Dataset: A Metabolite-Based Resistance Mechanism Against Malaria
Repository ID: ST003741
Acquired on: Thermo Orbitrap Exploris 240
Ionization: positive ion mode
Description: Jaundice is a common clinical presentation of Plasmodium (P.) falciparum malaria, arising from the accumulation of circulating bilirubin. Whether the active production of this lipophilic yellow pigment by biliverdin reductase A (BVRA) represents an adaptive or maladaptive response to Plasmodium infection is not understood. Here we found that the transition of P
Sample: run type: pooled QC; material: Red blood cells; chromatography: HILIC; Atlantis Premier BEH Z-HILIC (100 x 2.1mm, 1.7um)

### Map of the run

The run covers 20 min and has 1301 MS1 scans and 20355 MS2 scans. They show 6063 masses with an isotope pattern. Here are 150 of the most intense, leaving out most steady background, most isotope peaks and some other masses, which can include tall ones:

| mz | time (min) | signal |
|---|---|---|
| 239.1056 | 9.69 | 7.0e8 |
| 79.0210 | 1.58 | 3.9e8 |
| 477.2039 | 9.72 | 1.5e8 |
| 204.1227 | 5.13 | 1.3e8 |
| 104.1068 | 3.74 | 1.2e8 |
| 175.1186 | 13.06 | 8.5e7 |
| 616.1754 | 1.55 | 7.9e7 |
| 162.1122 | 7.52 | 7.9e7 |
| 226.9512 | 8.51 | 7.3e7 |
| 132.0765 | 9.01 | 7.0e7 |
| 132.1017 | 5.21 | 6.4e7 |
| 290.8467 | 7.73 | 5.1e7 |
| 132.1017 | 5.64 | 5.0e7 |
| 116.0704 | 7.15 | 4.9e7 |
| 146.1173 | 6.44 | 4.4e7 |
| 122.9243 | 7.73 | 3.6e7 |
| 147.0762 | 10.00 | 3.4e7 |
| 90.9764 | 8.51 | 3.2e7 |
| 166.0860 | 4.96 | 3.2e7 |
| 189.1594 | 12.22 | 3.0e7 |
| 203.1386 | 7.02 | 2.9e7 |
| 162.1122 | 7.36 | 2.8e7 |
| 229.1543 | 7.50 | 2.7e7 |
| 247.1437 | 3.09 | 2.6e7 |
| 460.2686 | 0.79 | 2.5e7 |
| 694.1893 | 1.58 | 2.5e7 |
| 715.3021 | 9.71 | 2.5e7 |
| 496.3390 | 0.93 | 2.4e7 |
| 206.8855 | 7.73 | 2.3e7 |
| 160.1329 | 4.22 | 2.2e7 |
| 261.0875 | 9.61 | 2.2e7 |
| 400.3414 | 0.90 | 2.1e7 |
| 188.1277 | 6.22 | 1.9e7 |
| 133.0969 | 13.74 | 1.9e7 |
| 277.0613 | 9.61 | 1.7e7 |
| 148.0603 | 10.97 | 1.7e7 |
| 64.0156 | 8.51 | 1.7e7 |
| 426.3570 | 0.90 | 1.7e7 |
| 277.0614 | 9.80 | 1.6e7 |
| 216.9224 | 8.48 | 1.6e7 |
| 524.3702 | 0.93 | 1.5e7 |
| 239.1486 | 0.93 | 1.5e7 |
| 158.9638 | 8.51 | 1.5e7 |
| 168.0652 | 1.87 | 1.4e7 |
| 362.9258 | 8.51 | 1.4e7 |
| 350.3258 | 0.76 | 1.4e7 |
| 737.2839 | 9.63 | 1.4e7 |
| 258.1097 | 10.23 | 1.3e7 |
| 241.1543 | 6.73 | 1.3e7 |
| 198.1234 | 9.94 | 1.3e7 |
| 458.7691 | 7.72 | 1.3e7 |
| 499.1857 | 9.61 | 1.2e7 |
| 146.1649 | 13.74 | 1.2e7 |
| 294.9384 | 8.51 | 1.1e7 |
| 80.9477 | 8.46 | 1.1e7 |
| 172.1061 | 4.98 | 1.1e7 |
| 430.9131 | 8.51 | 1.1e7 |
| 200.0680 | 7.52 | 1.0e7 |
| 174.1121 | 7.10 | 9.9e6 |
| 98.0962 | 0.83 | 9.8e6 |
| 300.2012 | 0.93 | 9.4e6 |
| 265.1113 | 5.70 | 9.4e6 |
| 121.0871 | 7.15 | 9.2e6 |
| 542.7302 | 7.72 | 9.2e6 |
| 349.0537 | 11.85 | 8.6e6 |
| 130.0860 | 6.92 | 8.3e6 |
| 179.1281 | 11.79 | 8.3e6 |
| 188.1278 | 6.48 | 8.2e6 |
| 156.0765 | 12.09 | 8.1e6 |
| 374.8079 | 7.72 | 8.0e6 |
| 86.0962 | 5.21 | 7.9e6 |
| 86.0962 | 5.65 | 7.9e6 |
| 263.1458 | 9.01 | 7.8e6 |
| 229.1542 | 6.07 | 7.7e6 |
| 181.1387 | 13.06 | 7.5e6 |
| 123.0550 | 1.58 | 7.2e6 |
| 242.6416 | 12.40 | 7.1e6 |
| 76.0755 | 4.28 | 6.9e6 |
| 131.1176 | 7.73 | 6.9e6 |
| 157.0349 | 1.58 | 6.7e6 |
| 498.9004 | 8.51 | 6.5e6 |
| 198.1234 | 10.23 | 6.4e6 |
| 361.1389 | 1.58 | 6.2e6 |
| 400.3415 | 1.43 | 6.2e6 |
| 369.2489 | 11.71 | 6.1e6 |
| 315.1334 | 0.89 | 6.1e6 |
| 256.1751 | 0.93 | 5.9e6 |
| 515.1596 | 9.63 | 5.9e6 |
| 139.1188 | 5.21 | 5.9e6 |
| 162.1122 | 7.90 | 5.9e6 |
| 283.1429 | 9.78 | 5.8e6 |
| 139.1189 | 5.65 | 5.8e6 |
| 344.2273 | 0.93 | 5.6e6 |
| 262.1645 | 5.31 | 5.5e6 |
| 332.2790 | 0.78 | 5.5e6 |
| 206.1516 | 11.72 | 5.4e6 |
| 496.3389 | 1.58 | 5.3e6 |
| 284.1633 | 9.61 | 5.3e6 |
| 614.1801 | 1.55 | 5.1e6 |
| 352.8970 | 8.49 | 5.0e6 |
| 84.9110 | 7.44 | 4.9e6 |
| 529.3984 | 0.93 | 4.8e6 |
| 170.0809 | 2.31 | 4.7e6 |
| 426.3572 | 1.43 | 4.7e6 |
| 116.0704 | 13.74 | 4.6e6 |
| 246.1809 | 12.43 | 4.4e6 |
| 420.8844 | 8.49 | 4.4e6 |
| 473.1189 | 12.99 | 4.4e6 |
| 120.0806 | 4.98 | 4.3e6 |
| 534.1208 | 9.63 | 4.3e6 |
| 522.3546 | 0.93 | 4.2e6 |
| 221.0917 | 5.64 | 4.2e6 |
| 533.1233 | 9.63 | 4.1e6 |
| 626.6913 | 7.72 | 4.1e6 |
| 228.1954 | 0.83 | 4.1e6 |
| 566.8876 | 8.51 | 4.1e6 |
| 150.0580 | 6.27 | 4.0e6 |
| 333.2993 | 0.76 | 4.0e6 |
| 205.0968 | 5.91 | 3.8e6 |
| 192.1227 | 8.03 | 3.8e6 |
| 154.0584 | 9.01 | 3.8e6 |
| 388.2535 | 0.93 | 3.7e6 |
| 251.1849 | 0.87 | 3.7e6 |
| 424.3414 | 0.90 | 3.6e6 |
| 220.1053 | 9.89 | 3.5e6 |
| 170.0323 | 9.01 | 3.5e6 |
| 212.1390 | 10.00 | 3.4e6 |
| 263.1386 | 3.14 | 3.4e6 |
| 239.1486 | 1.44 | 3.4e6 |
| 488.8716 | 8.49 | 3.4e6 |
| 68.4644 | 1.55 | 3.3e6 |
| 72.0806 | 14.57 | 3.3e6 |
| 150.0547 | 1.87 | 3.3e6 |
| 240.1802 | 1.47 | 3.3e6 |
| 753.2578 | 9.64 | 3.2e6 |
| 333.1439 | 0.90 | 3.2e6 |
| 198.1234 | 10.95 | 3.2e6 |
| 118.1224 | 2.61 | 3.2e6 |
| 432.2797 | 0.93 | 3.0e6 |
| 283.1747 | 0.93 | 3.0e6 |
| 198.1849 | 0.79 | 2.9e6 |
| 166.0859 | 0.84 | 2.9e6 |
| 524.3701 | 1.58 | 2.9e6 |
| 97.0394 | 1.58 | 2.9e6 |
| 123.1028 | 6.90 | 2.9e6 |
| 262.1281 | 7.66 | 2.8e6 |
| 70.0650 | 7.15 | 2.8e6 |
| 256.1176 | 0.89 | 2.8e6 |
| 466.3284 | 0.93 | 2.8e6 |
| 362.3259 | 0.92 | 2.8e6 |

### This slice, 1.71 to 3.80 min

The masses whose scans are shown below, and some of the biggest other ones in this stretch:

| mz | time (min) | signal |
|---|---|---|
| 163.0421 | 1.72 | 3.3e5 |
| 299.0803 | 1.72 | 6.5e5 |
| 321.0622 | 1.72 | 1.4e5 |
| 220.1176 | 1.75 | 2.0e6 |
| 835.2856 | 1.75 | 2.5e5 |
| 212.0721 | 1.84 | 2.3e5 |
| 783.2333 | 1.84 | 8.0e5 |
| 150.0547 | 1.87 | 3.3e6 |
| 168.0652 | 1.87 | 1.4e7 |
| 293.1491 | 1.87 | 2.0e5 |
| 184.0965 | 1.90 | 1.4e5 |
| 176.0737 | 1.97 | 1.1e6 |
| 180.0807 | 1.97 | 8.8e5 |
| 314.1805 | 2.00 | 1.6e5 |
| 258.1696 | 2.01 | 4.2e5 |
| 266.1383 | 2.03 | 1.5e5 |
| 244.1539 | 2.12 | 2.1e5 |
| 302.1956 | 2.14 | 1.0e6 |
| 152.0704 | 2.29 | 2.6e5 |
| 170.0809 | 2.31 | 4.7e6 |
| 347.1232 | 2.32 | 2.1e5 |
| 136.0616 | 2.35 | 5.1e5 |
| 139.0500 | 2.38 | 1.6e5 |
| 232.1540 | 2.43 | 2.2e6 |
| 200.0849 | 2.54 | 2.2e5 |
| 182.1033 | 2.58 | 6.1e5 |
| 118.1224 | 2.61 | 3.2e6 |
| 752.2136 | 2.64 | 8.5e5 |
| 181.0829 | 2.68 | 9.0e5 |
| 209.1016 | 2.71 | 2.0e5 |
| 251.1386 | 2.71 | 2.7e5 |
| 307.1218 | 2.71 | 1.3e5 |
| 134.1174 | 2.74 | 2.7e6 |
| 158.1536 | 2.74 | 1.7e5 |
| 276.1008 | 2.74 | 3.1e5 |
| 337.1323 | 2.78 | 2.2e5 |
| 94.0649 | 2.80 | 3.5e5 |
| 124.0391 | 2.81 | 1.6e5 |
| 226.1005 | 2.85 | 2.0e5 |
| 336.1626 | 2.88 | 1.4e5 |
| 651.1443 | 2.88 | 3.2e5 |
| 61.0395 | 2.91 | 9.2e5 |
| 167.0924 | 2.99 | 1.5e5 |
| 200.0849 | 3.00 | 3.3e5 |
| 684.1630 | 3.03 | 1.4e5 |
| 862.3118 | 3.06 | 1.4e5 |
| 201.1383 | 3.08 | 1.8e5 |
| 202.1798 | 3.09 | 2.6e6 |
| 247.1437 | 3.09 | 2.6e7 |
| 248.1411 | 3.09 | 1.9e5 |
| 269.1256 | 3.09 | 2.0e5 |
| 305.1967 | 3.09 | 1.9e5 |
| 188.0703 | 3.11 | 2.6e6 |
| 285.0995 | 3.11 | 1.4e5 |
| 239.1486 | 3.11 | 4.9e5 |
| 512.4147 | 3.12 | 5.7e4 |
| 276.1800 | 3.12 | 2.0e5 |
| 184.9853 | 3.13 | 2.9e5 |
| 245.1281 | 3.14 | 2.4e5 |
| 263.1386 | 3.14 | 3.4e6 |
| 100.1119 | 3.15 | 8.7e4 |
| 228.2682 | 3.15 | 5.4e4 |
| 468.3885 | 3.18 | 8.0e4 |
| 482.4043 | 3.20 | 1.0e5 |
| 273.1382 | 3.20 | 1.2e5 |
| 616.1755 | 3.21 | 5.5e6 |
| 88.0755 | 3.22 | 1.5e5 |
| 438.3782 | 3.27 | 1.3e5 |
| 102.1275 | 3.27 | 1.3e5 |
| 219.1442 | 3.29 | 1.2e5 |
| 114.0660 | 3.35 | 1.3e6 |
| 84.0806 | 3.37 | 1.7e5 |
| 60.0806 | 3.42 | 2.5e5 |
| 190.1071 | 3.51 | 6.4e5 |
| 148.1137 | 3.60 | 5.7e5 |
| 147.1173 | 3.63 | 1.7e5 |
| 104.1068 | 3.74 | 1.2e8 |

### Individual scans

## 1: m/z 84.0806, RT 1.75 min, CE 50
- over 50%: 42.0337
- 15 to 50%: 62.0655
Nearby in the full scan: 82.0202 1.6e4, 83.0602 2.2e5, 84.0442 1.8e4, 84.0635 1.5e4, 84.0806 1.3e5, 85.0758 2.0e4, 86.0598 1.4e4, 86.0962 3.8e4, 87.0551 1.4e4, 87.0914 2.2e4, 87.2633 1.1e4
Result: Ion formula C5H10N+; adduct and structure open. This scan alone may not settle the call.
Peak formulas, by exact mass:
  42.0337: C2H4N+
Candidates for C5H9N [M+H]+, with the chance of each:
  Pentanenitrile, CCCCC#N (0.20)
  something else (0.80)

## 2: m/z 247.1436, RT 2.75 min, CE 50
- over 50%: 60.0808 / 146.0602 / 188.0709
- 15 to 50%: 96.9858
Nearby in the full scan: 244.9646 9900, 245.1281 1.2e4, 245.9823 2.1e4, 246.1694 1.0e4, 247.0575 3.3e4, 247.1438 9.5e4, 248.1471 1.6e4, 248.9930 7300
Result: [M]+ of C14H19N2O2; best candidate, uncertain: Hypaphorine, C[N+](C)(C)C(Cc1c[nH]c2ccccc12)C(=O)O.
Peak formulas, by exact mass:
  60.0808: C3H10N+
  146.0602: C9H8NO+
  188.0709: C11H10NO2+
Candidates for C14H19N2O2 [M]+, with the chance of each:
  Hypaphorine, C[N+](C)(C)C(Cc1c[nH]c2ccccc12)C(=O)O (0.68)
  something else (0.32)

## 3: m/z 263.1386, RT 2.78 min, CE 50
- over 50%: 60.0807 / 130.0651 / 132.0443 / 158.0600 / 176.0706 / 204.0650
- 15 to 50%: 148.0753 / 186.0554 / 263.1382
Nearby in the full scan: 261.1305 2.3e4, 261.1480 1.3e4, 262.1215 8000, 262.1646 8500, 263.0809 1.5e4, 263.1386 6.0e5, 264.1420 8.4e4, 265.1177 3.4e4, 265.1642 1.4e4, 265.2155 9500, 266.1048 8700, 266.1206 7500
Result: Ion formula C14H19N2O3+; adduct and structure open.
Peak formulas, by exact mass:
  60.0807: C3H10N+
  130.0651: C9H8N+
  132.0443: C8H6NO+
  148.0753: C9H10NO+
  158.0600: C10H8NO+
  176.0706: C10H10NO2+
  186.0554: C11H8NO2+
  204.0650: C11H10NO3+
  263.1382: precursor

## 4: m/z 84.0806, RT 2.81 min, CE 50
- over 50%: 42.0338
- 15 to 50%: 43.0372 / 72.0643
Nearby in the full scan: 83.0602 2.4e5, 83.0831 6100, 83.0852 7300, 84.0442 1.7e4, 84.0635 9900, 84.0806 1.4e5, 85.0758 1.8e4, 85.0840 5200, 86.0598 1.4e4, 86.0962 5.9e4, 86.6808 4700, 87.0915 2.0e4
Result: Ion formula C5H10N+; adduct and structure open. May be an in-source fragment.
Peak formulas, by exact mass:
  42.0338: C2H4N+

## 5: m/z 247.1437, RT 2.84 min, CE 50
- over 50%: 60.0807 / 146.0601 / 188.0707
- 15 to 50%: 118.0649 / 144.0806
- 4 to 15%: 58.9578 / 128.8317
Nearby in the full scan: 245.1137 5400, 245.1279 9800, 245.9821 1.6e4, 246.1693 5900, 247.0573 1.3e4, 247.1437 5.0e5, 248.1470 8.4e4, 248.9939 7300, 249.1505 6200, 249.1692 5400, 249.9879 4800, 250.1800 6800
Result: Level 2: Hypaphorine | C14H18N2O2 | [M+H]+ | c1cccc2[nH]cc(CC(C(=O)[O-])[N+](C)(C)C)c12. Belongs to Carboxylic acids and derivatives.
Peak formulas, by exact mass:
  60.0807: C3H10N+ protonated trimethylamine
  118.0649: C8H8N+ (piece *c1c[nH]c2ccccc12)
  144.0806: C10H10N+
  146.0601: C9H8NO+
  188.0707: C11H10NO2+

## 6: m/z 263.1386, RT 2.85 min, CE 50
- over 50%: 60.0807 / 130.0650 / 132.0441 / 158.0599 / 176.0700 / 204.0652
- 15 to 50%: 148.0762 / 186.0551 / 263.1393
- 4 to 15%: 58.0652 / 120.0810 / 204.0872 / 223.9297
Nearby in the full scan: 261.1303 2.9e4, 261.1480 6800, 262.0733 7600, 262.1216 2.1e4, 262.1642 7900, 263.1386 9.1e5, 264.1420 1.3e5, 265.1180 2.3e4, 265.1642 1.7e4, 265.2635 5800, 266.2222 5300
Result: Ion formula C14H19N2O3+; adduct and structure open.
Peak formulas, by exact mass:
  58.0652: C3H8N+
  60.0807: C3H10N+
  120.0810: C8H10N+
  130.0650: C9H8N+
  132.0441: C8H6NO+
  148.0762: C9H10NO+
  158.0599: C10H8NO+
  176.0700: C10H10NO2+
  186.0551: C11H8NO2+
  204.0652: C11H10NO3+
  263.1393: precursor

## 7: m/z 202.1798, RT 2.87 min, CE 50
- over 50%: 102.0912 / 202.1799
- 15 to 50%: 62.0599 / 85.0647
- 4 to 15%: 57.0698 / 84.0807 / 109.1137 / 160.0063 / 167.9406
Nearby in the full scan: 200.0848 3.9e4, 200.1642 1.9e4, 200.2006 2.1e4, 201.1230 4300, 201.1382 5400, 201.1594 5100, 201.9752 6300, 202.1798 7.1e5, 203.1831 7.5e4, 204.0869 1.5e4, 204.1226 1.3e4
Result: C11H23NO2, seen as [M+H]+. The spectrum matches 4-Hydroxy-1-(2-hydroxyethyl)-2,2,6,6-tetramethylpiperidine, CC1(C)CC(O)CC(C)(C)N1CCO (MSI level 2).
Peak formulas, by exact mass:
  57.0698: C4H9+
  62.0599: C2H8NO+
  84.0807: C5H10N+ tetrahydropyridinium (piperidine type)
  85.0647: C5H9O+
  102.0912: C5H12NO+
  202.1799: precursor

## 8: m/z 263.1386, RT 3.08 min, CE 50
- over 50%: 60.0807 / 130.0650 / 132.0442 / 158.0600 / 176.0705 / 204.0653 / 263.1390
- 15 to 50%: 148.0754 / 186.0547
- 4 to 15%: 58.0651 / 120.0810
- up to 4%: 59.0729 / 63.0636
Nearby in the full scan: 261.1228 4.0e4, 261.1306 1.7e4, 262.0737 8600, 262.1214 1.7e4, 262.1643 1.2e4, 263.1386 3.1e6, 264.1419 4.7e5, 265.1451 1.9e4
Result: Ion formula C14H19N2O3+; adduct and structure open.
Peak formulas, by exact mass:
  58.0651: C3H8N+
  60.0807: C3H10N+
  120.0810: C8H10N+
  130.0650: C9H8N+
  132.0442: C8H6NO+
  148.0754: C9H10NO+
  158.0600: C10H8NO+
  176.0705: C10H10NO2+
  186.0547: C11H8NO2+
  204.0653: C11H10NO3+
  263.1390: precursor

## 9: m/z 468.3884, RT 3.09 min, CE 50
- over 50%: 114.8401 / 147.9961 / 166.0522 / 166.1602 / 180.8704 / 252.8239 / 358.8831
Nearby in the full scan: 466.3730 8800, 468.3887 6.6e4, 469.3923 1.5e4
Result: Tentative composition C24H54NO7+. This scan alone may not settle the call. Some main peaks are unassigned, so the spectrum may be mixed.

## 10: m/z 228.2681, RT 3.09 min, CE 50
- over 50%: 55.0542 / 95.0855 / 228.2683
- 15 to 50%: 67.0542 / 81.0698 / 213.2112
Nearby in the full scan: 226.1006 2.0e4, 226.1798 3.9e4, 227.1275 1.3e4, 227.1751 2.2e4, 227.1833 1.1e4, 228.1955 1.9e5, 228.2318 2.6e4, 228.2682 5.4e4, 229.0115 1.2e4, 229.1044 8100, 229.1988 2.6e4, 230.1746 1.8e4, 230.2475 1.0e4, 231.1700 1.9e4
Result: Ion formula C15H34N+; adduct and structure open. The spectrum may be mixed.

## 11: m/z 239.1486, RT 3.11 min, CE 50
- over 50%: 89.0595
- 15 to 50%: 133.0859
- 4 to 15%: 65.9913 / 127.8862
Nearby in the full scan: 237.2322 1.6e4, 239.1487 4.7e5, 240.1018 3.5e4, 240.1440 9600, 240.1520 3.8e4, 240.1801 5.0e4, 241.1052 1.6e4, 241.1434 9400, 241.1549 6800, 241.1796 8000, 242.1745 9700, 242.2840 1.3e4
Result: [M+H]+ of C10H22O6; best candidate, uncertain: pentaethylene glycol, OCCOCCOCCOCCOCCO.
Peak formulas, by exact mass:
  89.0595: C4H9O2+
  133.0859: C6H13O3+
Candidates for C10H22O6 [M+H]+, with the chance of each:
  pentaethylene glycol, OCCOCCOCCOCCOCCO (0.59)
  something else (0.41)

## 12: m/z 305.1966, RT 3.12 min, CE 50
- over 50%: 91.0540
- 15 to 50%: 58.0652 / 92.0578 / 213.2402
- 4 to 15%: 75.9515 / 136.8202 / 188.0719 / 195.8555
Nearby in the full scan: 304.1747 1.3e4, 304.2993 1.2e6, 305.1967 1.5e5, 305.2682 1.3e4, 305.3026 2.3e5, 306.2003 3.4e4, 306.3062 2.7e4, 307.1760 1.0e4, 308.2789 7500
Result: Tentative composition C16H25N4O2+. The spectrum may be mixed.
Peak formulas, by exact mass:
  58.0652: C3H8N+
  91.0540: C7H7+

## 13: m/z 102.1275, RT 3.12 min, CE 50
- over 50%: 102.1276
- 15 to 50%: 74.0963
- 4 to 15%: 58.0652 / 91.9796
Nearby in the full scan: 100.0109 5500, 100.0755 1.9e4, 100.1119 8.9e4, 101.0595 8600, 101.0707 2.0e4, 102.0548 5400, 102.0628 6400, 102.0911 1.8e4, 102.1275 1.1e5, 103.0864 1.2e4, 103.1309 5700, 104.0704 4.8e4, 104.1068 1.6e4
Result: Likely formula C6H15N ([M+H]+, ion C6H16N+). Class: Organonitrogen compounds.
Peak formulas, by exact mass:
  58.0652: C3H8N+
  74.0963: C4H12N+
  102.1276: precursor
Candidates for C6H15N [M+H]+, with the chance of each:
  Triethylamine, CCN(CC)CC (0.42)
  hexylamine, CCCCCCN (0.18)
  something else (0.40)

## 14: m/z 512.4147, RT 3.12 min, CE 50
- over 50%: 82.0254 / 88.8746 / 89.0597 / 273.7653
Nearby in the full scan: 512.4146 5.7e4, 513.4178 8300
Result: Tentative composition C26H58NO8+. This scan alone may not settle the call. Some main peaks are unassigned, so the spectrum may be mixed.

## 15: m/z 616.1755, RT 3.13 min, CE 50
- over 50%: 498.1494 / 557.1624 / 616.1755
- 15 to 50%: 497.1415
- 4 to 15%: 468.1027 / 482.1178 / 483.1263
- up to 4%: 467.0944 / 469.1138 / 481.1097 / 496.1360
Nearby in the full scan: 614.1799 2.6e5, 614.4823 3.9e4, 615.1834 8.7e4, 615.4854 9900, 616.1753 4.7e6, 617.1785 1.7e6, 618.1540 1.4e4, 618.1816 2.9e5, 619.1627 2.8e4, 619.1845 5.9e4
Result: Candidate ion formulas, none certain: C28H30N3O13+ 0.09.

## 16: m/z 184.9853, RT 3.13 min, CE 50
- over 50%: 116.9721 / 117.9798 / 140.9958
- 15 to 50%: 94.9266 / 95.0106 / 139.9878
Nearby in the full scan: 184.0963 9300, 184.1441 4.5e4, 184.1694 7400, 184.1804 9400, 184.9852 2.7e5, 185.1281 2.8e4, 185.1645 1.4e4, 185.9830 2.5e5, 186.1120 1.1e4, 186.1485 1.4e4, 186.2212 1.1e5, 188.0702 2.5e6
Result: Reads as inorganic or metal-containing ion.

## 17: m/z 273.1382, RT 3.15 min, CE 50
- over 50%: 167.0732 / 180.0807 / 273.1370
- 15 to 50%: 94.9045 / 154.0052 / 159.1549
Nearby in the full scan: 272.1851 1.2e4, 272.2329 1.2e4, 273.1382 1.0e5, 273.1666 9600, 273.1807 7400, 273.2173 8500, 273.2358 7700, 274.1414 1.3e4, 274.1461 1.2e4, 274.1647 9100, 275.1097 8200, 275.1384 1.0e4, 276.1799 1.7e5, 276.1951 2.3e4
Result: Ion formula C19H17N2+; adduct and structure open. This scan alone may not settle the call.
Peak formulas, by exact mass:
  167.0732: C12H9N+•
  180.0807: C13H10N+
  273.1370: precursor
Candidates for C19H16N2 [M+H]+, with the chance of each:
  N,N'-diphenylbenzenecarboximidamide, c1ccc(N=C(Nc2ccccc2)c2ccccc2)cc1 (0.21)
  N-(benzhydrylideneamino)aniline, c1ccc(NN=C(c2ccccc2)c2ccccc2)cc1 (0.05)
  something else (0.74)

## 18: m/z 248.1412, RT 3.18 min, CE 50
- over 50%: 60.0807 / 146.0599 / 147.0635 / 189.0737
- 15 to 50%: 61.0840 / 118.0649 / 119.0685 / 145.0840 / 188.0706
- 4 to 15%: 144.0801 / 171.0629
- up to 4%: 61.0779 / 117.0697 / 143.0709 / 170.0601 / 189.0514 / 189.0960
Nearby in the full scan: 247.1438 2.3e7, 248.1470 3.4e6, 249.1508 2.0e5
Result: No confident match or formula. The spectrum may be mixed.

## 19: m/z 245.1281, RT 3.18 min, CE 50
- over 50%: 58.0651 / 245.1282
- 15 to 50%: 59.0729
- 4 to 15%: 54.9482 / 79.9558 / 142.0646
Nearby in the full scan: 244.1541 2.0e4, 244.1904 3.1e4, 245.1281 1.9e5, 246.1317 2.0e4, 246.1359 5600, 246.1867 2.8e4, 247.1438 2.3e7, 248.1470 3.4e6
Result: Ion formula C14H17N2O2+; adduct and structure open.
Peak formulas, by exact mass:
  58.0651: C3H8N+
  142.0646: C10H8N+
  245.1282: precursor

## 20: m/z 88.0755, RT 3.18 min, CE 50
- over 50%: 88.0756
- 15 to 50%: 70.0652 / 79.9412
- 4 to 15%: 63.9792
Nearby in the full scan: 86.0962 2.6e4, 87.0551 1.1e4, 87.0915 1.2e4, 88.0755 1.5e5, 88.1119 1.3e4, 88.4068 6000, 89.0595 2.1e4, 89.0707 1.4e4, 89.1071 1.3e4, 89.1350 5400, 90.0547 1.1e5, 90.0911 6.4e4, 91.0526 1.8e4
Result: Likely formula C4H9NO ([M+H]+, ion C4H10NO+).
Peak formulas, by exact mass:
  70.0652: C4H8N+
  88.0756: precursor
Candidates for C4H9NO [M+H]+, with the chance of each:
  2-(1-Aziridinyl)ethanol, OCCN1CC1 (0.17)
  2-aminobut-3-en-2-ol, C=CC(C)(N)O (0.04)
  (1-methylaziridin-2-yl)methanol, CN1CC1CO (0.03)
  something else (0.76)

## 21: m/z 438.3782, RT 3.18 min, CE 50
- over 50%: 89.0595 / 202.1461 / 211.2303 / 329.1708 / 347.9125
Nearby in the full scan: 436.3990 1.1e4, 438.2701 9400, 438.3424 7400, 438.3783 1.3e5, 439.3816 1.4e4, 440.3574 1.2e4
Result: Tentative composition C23H52NO6+. This scan alone may not settle the call. Some main peaks are unassigned, so the spectrum may be mixed.

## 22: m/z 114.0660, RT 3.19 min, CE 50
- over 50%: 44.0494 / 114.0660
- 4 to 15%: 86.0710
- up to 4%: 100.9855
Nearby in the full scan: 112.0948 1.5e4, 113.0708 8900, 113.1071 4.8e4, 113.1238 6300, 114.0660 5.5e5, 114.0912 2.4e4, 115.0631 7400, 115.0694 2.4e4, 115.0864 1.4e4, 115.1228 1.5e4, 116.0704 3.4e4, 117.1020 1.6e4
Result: Likely formula C4H7N3O ([M+H]+, ion C4H8N3O+).
Peak formulas, by exact mass:
  44.0494: C2H6N+
  86.0710: C3H8N3+
  114.0660: precursor
Candidates for C4H7N3O [M+H]+, with the chance of each:
  Creatinine, CN1CC(=O)NC1=N (0.37)
  something else (0.63)

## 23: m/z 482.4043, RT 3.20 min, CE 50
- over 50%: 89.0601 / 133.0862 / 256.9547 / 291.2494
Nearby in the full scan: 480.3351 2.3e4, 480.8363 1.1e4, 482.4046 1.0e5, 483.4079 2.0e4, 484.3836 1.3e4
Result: Likely formula C25H52O7 ([M+NH4]+, ion C25H56NO7+). Class: Organooxygen compounds. This scan alone may not settle the call.
Candidates for C25H52O7 [M+NH4]+, with the chance of each:
  CCCCCCCCCCCCCOCCOCCOCCOCCOCCOCCO (0.46)
  CC(C)CCCCCCCCCCOCCOCCOCCOCCOCCOCCO (0.03)
  something else (0.51)

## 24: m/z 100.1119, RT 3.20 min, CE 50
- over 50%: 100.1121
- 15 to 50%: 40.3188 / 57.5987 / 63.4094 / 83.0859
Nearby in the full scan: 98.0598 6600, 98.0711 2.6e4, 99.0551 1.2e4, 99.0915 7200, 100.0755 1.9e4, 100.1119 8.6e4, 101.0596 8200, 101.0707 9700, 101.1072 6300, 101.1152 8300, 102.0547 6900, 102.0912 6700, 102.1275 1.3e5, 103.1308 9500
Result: Ion formula C6H14N+; adduct and structure open. This scan alone may not settle the call.

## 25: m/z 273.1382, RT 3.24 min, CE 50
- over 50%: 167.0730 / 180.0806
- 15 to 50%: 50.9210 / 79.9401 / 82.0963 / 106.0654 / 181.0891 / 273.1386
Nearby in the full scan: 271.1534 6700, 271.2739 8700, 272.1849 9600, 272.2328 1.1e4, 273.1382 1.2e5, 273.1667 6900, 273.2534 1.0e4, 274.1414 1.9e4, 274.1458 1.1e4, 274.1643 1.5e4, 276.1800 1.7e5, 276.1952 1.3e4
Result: Ion formula C19H17N2+; adduct and structure open.
Peak formulas, by exact mass:
  106.0654: C7H8N+
  167.0730: C12H9N+•
  180.0806: C13H10N+
  181.0891: C13H11N+•
  273.1386: precursor
Candidates for C19H16N2 [M+H]+, with the chance of each:
  9-(2-pyridin-2-ylethyl)carbazole, c1ccc(CCn2c3ccccc3c3ccccc32)nc1 (0.08)
  9-(2-pyridin-4-ylethyl)carbazole, c1ccc2c(c1)c1ccccc1n2CCc1ccncc1 (0.06)
  something else (0.86)

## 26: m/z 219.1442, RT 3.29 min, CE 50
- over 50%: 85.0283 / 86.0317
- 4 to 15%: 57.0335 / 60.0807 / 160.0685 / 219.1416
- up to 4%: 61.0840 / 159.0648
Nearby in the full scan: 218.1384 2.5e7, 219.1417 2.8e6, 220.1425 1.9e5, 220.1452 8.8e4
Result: No confident match or formula.

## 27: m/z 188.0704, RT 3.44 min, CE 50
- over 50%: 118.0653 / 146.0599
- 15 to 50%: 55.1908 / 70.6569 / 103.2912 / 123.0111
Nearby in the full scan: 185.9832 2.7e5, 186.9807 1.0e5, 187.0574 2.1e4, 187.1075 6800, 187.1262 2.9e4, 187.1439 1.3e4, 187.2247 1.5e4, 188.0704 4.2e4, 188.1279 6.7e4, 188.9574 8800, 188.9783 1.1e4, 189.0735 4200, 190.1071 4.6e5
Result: This mass peaks at the same time as that of scan 5, whose fragments include this mass, so it may be a piece formed before the scan. Going by this scan only: Ion formula C11H10NO2+; adduct and structure open. The spectrum may be mixed.
Peak formulas, by exact mass:
  118.0653: C8H8N+
  146.0599: C9H8NO+

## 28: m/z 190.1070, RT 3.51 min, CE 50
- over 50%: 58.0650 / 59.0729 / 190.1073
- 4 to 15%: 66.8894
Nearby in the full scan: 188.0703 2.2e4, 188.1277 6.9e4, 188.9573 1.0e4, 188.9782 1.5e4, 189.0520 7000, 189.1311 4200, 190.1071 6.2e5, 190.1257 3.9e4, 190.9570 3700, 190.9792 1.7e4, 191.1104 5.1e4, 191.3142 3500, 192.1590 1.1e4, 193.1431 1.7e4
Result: Ion formula C8H16NO4+; adduct and structure open.
Peak formulas, by exact mass:
  58.0650: C3H8N+
  190.1073: precursor

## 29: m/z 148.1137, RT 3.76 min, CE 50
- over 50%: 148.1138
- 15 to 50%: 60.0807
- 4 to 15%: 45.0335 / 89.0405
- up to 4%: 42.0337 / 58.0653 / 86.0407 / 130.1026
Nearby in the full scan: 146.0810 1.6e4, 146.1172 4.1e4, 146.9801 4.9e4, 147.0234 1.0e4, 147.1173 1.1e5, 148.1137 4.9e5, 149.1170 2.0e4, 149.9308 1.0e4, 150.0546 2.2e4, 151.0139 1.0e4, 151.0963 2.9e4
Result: Mass differences fit H2O to 130.1026, C3H9N to 89.0405.

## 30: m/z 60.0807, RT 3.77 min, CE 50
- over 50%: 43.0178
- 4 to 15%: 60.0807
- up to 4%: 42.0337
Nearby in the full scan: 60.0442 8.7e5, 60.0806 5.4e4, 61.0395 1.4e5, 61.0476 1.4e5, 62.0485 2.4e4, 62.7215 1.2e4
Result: Tentative composition C3H10N+. May be an in-source fragment. The spectrum may be mixed.

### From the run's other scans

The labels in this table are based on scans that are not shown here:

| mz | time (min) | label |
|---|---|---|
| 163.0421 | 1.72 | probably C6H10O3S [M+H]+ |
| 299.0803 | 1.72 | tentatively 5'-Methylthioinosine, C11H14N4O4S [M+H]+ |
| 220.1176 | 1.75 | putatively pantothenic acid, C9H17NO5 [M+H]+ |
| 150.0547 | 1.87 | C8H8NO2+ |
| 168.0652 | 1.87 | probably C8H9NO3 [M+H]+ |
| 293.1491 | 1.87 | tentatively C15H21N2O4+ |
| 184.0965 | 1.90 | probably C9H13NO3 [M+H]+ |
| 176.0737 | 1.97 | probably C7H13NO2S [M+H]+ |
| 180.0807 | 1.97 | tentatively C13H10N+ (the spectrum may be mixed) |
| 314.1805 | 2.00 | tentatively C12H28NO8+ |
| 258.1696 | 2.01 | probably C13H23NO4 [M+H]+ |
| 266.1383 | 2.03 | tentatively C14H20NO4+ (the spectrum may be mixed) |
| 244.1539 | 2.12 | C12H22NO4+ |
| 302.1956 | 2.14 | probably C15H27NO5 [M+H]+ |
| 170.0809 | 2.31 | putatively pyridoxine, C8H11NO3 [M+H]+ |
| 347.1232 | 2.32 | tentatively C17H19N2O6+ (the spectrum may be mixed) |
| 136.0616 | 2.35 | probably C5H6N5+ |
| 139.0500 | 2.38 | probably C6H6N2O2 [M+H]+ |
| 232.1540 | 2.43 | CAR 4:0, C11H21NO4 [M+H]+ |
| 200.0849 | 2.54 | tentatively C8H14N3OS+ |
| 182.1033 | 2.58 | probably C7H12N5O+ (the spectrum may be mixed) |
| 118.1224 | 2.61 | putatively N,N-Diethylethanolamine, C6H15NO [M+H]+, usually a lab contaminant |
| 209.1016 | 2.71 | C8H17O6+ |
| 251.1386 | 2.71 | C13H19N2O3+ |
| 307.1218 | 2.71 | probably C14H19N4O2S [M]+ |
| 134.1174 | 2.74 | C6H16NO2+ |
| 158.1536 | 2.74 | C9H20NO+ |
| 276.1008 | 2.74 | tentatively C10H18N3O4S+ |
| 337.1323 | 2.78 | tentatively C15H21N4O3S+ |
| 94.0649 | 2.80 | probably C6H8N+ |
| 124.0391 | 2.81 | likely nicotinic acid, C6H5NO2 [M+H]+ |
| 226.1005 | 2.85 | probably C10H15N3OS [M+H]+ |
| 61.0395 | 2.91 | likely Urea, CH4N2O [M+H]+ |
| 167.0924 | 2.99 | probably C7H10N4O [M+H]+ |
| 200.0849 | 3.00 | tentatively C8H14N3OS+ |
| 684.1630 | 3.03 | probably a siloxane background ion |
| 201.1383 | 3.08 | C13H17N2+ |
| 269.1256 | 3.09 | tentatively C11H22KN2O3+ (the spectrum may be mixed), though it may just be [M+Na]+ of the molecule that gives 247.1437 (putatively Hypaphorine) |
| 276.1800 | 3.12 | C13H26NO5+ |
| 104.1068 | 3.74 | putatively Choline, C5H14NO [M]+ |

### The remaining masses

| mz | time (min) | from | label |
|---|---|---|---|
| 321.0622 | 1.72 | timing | probably [M+Na]+ of the molecule that gives 299.0803 (tentatively 5'-Methylthioinosine) |
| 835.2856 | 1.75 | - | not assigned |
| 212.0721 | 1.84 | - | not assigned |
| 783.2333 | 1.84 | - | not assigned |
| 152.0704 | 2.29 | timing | probably [M+H-H2O]+ of the molecule that gives 170.0809 (putatively pyridoxine) |
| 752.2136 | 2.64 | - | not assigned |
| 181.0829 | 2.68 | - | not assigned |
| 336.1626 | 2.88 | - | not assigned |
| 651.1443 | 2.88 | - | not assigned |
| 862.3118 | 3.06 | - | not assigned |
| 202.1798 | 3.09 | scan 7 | putatively 4-Hydroxy-1-(2-hydroxyethyl)-2,2,6,6-tetramethylpiperidine, C11H23NO2 [M+H]+, usually a lab contaminant |
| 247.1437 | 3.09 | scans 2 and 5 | putatively Hypaphorine, C14H18N2O2 [M+H]+ |
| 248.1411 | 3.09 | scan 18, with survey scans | probably an isotope peak of 247.1437 |
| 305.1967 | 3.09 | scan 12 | tentatively C16H25N4O2+ (the spectrum may be mixed) |
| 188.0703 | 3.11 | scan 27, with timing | C11H10NO2+, probably an in-source fragment of the molecule that gives 247.1437 (putatively Hypaphorine) |
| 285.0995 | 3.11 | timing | probably [M+K]+ of the molecule that gives 247.1437 (putatively Hypaphorine) |
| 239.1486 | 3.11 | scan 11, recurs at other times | tentatively pentaethylene glycol, C10H22O6 [M+H]+, usually a lab contaminant (perhaps background, or a peak's tail) |
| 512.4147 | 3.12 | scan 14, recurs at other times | tentatively C26H58NO8+ (the spectrum may be mixed) (perhaps background, or a peak's tail) |
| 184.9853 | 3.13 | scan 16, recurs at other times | probably an inorganic or metal-containing ion (perhaps background, or a peak's tail) |
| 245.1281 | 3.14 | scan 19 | C14H17N2O2+ |
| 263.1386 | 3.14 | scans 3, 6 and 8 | C14H19N2O3+ |
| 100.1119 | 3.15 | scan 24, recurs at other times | probably C6H14N+ (perhaps background, or a peak's tail) |
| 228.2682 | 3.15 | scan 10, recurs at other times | probably C15H34N+ (the spectrum may be mixed) (perhaps background, or a peak's tail) |
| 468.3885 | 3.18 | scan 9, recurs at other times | tentatively C24H54NO7+ (the spectrum may be mixed) (perhaps background, or a peak's tail) |
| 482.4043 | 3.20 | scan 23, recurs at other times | probably C25H52O7 [M+NH4]+ (perhaps background, or a peak's tail) |
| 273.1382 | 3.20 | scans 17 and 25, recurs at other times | probably C19H17N2+ (perhaps background, or a peak's tail) |
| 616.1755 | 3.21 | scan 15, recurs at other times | not assigned (perhaps background, or a peak's tail) |
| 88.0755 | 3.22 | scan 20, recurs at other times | probably C4H9NO [M+H]+ (perhaps background, or a peak's tail) |
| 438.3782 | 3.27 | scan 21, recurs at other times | tentatively C23H52NO6+ (the spectrum may be mixed) (perhaps background, or a peak's tail) |
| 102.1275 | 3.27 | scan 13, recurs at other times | probably C6H15N [M+H]+ (perhaps background, or a peak's tail) |
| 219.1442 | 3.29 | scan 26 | not assigned |
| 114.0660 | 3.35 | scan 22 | probably C4H7N3O [M+H]+ |
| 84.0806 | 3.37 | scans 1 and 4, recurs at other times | probably C5H10N+ (perhaps background, or a peak's tail) |
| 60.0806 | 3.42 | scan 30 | tentatively C3H10N+ (the spectrum may be mixed) |
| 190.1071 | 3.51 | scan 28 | C8H16NO4+ |
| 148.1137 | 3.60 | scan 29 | not assigned |
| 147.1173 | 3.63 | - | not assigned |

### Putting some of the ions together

- At 1.72 min, 2 masses probably come from one molecule, tentatively 5'-Methylthioinosine (C11H14N4O4S): 299.0803 [M+H]+ and 321.0622 [M+Na]+.
- At 2.31 min, 2 masses probably come from one molecule, putatively pyridoxine (C8H11NO3): 170.0809 [M+H]+ and 152.0704 [M+H-H2O]+.
- At 3.09 min, 3 masses probably come from one molecule, putatively Hypaphorine (C14H18N2O2): 247.1437 [M+H]+, 285.0995 [M+K]+ and 188.0703 fragment.